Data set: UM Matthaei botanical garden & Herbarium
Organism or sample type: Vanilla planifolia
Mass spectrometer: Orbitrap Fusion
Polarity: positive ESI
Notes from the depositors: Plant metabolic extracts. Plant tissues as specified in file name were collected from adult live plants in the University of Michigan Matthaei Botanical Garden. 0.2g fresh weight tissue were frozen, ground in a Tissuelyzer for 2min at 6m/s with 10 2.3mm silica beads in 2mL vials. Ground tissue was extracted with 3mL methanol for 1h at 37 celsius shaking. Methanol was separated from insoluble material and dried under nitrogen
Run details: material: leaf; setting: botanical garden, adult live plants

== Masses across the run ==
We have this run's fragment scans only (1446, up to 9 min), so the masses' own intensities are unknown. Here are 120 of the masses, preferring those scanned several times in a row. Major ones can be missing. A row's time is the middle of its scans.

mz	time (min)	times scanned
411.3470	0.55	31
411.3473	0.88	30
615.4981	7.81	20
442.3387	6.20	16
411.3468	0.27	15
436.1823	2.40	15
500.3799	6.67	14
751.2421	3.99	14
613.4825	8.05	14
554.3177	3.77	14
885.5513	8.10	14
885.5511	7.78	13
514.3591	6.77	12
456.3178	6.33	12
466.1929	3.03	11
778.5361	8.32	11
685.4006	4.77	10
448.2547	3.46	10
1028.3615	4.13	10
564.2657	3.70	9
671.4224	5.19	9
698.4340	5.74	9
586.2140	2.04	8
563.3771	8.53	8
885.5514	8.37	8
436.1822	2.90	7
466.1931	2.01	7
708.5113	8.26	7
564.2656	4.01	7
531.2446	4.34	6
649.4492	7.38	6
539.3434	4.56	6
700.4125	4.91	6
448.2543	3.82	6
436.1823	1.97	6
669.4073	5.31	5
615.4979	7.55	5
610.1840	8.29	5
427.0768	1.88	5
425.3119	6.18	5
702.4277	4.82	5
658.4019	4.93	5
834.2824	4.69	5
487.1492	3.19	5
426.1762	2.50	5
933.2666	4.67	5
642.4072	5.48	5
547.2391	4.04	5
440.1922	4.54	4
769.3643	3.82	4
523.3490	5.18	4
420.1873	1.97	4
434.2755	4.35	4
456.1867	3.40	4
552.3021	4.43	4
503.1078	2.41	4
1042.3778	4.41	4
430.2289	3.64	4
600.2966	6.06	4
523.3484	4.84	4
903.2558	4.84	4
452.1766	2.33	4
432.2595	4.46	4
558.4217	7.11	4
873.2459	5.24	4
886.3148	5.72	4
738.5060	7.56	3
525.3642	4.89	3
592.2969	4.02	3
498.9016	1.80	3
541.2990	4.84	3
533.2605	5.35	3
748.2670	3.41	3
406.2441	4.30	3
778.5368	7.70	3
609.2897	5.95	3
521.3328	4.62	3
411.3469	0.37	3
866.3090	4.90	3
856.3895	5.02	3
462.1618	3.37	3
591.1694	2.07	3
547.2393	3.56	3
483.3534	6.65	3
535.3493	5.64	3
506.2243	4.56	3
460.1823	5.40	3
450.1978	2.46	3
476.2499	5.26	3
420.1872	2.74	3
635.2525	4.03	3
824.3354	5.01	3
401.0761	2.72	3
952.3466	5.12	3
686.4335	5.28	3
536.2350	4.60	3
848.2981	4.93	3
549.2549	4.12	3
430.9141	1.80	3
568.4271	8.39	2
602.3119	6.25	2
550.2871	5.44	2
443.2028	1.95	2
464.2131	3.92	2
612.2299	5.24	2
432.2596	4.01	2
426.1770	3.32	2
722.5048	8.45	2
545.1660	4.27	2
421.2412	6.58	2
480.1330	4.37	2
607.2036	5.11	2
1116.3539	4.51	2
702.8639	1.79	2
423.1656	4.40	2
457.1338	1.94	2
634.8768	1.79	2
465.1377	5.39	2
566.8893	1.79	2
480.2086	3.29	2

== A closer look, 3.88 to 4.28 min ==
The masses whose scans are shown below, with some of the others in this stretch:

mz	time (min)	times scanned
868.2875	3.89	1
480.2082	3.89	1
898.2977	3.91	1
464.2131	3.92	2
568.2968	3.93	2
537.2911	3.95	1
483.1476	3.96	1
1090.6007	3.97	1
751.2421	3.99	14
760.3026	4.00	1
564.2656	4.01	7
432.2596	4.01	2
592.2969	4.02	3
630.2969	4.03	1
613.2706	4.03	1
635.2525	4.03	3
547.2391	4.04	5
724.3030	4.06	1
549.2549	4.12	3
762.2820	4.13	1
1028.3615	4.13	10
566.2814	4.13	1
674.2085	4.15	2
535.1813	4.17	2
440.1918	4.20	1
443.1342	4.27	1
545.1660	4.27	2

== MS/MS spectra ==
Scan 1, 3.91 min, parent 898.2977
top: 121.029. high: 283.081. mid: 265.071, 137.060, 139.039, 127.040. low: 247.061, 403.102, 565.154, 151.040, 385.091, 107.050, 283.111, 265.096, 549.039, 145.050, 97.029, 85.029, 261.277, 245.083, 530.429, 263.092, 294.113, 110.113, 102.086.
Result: Best ion formula, uncertain: C40H52NO22+. Confidence 0.58.
Peak assignments: 121.029: C7H5O2+; 127.040: C6H7O3+; 137.060: C8H9O2+; 139.039: C7H7O3+; 247.061: C13H11O5+; 265.071: C13H13O6+; 283.081: C13H15O7+; 403.102: C20H19O9+

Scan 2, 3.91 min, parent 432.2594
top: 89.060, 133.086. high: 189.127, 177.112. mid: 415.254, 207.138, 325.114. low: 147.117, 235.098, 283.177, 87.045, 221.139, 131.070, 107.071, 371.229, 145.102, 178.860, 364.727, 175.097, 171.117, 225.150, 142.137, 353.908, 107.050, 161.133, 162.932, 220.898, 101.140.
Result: C21H38NO8+; most likely C21H34O8 as [M+NH4]+. No structure assigned. This scan alone may not settle the call. Confidence 0.76.
Peak assignments: 87.045: C4H7O2+; 89.060: C4H9O2+; 133.086: C6H13O3+; 147.117: C11H15+; 177.112: C8H17O4+; 189.127: C13H17O+; 207.138: C13H19O2+; 221.139: C10H21O5+; 283.177: C12H27O7+

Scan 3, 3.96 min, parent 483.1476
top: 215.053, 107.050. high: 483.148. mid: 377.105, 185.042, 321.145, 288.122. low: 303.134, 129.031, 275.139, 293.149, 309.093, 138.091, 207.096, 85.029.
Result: C20H28NaO12+; most likely C20H28O12 as [M+Na]+. No structure assigned. Confidence 0.95. Class: Organooxygen compounds.
Peak assignments: 107.050: C7H7O+; 185.042: C6H10NaO5+; 215.053: C7H12NaO6+; 377.105: C13H22NaO11+; 483.148: precursor

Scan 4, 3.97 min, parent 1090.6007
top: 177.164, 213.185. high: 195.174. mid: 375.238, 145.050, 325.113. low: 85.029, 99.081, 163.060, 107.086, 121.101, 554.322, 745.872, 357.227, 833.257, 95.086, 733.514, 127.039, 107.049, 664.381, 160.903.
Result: C50H92NO24+; most likely C25H44O12 as [2M+NH4]+. No structure assigned. Another ion of the same compound would help confirm this. Confidence 0.92.
Peak assignments: 85.029: C4H5O2+; 99.081: C6H11O+; 107.086: C8H11+; 145.050: C6H9O4+; 163.060: C6H11O5+; 177.164: C13H21+; 195.174: C13H23O+; 213.185: C13H25O2+; 325.113: C12H21O10+; 375.238: C19H35O7+

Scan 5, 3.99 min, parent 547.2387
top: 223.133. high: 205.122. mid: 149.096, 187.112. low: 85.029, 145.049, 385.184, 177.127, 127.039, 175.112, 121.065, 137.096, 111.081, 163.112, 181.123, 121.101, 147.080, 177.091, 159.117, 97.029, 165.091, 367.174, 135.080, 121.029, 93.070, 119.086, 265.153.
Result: Ion formula C25H39O13+; adduct and structure open. This scan alone may not settle the call. Confidence 0.91.
Peak assignments: 85.029: C4H5O2+; 145.049: C6H9O4+; 149.096: C10H13O+; 187.112: C13H15O+; 205.122: C13H17O2+; 223.133: C13H19O3+

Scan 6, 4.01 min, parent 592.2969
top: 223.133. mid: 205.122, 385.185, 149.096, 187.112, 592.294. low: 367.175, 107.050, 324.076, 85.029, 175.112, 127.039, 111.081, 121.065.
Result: C27H46NO13+; most likely C27H42O13 as [M+NH4]+. No structure assigned. This scan alone may not settle the call. Confidence 0.76.
Peak assignments: 149.096: C10H13O+; 187.112: C13H15O+; 205.122: C13H17O2+; 223.133: C13H19O3+; 385.185: C19H29O8+; 592.294: precursor

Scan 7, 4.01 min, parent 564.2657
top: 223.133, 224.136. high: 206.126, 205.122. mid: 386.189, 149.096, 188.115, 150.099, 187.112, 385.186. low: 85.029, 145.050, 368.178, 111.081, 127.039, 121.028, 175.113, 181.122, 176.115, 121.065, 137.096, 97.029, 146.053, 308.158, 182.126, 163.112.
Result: Ion formula C25H42NO13+; adduct and structure open. This scan alone may not settle the call.

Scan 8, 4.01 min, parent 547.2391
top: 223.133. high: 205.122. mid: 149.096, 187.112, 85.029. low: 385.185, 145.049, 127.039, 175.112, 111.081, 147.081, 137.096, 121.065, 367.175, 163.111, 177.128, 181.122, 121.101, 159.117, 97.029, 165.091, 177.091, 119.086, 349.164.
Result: Best ion formula, uncertain: C25H39O13+. This scan alone may not settle the call. Confidence 0.88.
Peak assignments: 85.029: C4H5O2+; 149.096: C10H13O+; 187.112: C13H15O+; 205.122: C13H17O2+; 223.133: C13H19O3+

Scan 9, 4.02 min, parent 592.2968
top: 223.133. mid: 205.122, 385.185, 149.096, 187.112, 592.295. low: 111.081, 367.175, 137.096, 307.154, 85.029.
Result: Best ion formula, uncertain: C27H46NO13+. This scan alone may not settle the call. Confidence 0.70.
Peak assignments: 149.096: C10H13O+; 187.112: C13H15O+; 205.122: C13H17O2+; 223.133: C13H19O3+; 385.185: C19H29O8+; 592.295: precursor

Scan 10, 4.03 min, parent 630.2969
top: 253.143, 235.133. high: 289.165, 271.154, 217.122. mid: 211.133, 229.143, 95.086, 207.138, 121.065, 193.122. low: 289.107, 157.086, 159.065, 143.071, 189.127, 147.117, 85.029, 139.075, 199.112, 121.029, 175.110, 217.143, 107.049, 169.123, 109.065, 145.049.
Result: C26H48NO16+; most likely C26H44O16 as [M+NH4]+. No structure assigned. Confidence 0.97.
Chance of each structure for C26H44O16 [M+NH4]+: 0.17 CC(CC=CCC(C)C(CC(=O)O)OC1OC(CO)C(O)C(O)C1O)C(CC(=O)O)OC1OC(CO)C(O)C(O)C1O; 0.83 none of these
Peak assignments: 95.086: C7H11+; 121.065: C8H9O+; 157.086: C8H13O3+; 193.122: C12H17O2+; 207.138: C13H19O2+; 211.133: C12H19O3+; 217.122: C14H17O2+; 229.143: C12H21O4+; 235.133: C14H19O3+; 253.143: C14H21O4+; 271.154: C14H23O5+; 289.107: C16H17O5+; 289.165: C14H25O6+

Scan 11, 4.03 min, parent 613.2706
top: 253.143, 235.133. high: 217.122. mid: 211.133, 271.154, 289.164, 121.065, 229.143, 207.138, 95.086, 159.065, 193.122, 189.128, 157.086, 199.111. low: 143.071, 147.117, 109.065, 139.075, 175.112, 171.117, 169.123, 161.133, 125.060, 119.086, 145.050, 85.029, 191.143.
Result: Appears at about the same time as scan 10, and together they fit one molecule, C26H44O16, as [M+NH4]+ there and [M+H]+ here. So this ion is probably C26H45O16+.
Peak assignments: 95.086: C7H11+; 121.065: C8H9O+; 143.071: C7H11O3+; 147.117: C11H15+; 157.086: C8H13O3+; 159.065: C7H11O4+; 189.128: C13H17O+; 193.122: C12H17O2+; 199.111: C14H15O+; 207.138: C13H19O2+; 211.133: C12H19O3+; 217.122: C14H17O2+; 229.143: C12H21O4+; 235.133: C14H19O3+; 253.143: C14H21O4+; 271.154: C14H23O5+; 289.164: C14H25O6+

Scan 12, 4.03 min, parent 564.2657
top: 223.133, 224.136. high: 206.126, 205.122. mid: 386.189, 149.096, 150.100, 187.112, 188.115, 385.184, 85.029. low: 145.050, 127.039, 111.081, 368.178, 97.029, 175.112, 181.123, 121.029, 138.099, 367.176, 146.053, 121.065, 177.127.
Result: Ion formula C25H42NO13+; adduct and structure open. This scan alone may not settle the call.

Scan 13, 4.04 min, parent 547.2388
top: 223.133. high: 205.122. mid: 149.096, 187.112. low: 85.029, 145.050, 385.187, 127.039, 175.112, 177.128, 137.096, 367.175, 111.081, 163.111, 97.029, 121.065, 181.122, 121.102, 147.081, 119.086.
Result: Best ion formula, uncertain: C25H39O13+. This scan alone may not settle the call. Confidence 0.71.
Peak assignments: 149.096: C10H13O+; 187.112: C13H15O+; 205.122: C13H17O2+; 223.133: C13H19O3+

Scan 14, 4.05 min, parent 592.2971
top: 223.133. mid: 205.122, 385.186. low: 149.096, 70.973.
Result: C27H46NO13+; most likely C27H42O13 as [M+NH4]+. No structure assigned. This scan alone may not settle the call. Confidence 0.71.
Peak assignments: 149.096: C10H13O+; 205.122: C13H17O2+; 223.133: C13H19O3+; 385.186: C19H29O8+

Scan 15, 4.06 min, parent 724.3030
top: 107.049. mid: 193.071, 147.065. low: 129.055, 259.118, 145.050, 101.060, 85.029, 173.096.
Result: Formula C31H46O18 ([M+NH4]+), rings plus double bonds: 9. No structure assigned.
Peak assignments: 107.049: C7H7O+; 129.055: C6H9O3+; 147.065: C6H11O4+; 193.071: C7H13O6+

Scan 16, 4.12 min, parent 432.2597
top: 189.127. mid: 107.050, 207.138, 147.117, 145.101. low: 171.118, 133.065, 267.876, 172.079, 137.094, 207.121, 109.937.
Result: C21H38NO8+; most likely C21H34O8 as [M+NH4]+. No structure assigned. This scan alone may not settle the call. Confidence 0.72.
Peak assignments: 107.050: C7H7O+; 145.101: C11H13+; 147.117: C11H15+; 189.127: C13H17O+; 207.138: C13H19O2+

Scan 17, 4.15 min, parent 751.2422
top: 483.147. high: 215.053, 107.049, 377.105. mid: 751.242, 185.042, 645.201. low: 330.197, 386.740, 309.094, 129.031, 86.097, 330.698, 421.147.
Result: Appears at about the same time as scan 15, and the two masses fit one molecule, C31H46O18, as [M+NH4]+ there and [M+2Na-H]+ here. Without that clue: C33H44NaO18+; most likely C33H44O18 as [M+Na]+. No structure assigned. Confidence 0.99. Class: Organooxygen compounds.
Chance of each structure for C33H44O18 [M+Na]+: 0.47 CC(C)C(O)(C(=O)OCc1ccc(OC2OC(CO)C(O)C(O)C2O)cc1)C(O)C(=O)OCc1ccc(OC2OC(CO)C(O)C(O)C2O)cc1; 0.53 none of these
Peak assignments: 107.049: C7H7O+; 185.042: C6H10NaO5+; 215.053: C7H12NaO6+; 377.105: C13H22NaO11+; 483.147: C20H28NaO12+; 751.242: precursor

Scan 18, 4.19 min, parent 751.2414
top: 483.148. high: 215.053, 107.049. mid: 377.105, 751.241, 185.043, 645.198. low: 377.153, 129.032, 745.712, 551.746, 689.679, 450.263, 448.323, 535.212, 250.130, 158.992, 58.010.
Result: Elutes with scan 15, and the two masses fit one molecule, C31H46O18, as [M+NH4]+ there and [M+2Na-H]+ here. From this scan alone: C33H44NaO18+; most likely C33H44O18 as [M+Na]+. No structure assigned. Confidence 0.99. Class: Organooxygen compounds.
Chance of each structure for C33H44O18 [M+Na]+: 0.47 CC(C)C(O)(C(=O)OCc1ccc(OC2OC(CO)C(O)C(O)C2O)cc1)C(O)C(=O)OCc1ccc(OC2OC(CO)C(O)C(O)C2O)cc1; 0.53 none of these
Peak assignments: 107.049: C7H7O+; 185.043: C6H10NaO5+; 215.053: C7H12NaO6+; 377.105: C13H22NaO11+; 483.148: C20H28NaO12+; 645.198: C26H38NaO17+; 751.241: precursor

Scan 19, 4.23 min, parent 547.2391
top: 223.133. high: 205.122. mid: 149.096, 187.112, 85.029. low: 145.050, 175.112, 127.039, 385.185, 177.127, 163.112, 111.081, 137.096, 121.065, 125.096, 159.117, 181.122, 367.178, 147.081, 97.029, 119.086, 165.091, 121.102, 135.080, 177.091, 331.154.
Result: Best ion formula, uncertain: C25H39O13+. This scan alone may not settle the call. Confidence 0.77.
Peak assignments: 85.029: C4H5O2+; 145.050: C6H9O4+; 149.096: C10H13O+; 187.112: C13H15O+; 205.122: C13H17O2+; 223.133: C13H19O3+

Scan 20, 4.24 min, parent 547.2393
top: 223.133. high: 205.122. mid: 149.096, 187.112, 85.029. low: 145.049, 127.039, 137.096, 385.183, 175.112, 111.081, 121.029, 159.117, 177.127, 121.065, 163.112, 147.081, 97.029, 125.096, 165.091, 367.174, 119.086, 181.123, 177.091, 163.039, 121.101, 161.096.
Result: Best ion formula, uncertain: C25H39O13+. This scan alone may not settle the call. Confidence 0.83.
Peak assignments: 85.029: C4H5O2+; 145.049: C6H9O4+; 149.096: C10H13O+; 187.112: C13H15O+; 205.122: C13H17O2+; 223.133: C13H19O3+

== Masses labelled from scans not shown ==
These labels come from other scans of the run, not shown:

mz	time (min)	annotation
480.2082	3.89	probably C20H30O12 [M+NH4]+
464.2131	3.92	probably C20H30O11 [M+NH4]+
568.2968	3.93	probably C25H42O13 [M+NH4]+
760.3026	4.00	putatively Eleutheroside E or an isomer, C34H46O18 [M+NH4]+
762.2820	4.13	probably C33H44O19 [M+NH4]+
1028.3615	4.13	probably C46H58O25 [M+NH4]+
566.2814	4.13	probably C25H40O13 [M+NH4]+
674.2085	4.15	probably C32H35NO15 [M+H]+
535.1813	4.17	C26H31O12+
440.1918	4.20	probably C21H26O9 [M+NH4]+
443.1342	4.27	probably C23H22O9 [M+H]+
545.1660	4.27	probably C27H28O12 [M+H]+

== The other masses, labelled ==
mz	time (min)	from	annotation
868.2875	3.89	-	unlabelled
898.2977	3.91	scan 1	tentatively C40H52NO22+
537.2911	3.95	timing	probably [M+H]+ of the molecule that gives 1090.6007 (C25H44O12)
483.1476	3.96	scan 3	probably C20H28O12 [M+Na]+
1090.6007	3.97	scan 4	probably C25H44O12 [2M+NH4]+
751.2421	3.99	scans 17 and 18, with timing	probably C33H44O18 [M+Na]+, though it may just be [M+2Na-H]+ of the molecule that gives 724.3030 (C31H46O18)
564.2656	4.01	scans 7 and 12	probably C25H42NO13+
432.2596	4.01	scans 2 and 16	probably C21H34O8 [M+NH4]+
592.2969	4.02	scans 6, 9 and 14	probably C27H42O13 [M+NH4]+
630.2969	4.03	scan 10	probably C26H44O16 [M+NH4]+
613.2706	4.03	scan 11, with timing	probably [M+H]+ of the molecule that gives 630.2969 (C26H44O16)
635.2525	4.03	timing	probably [M+Na]+ of the molecule that gives 630.2969 (C26H44O16)
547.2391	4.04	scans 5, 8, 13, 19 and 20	probably C25H39O13+
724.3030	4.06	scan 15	probably C31H46O18 [M+NH4]+
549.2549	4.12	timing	probably [M+H]+ of the molecule that gives 566.2814 (C25H40O13)

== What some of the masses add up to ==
- At 3.97 min, 2 masses probably come from one molecule, C25H44O12: 1090.6007 [2M+NH4]+ and 537.2911 [M+H]+.
- At 4.03 min, 3 masses probably come from one molecule, C26H44O16: 630.2969 [M+NH4]+, 613.2706 [M+H]+ and 635.2525 [M+Na]+.
- At 4.13 min, 2 masses probably come from one molecule, C25H40O13: 566.2814 [M+NH4]+ and 549.2549 [M+H]+.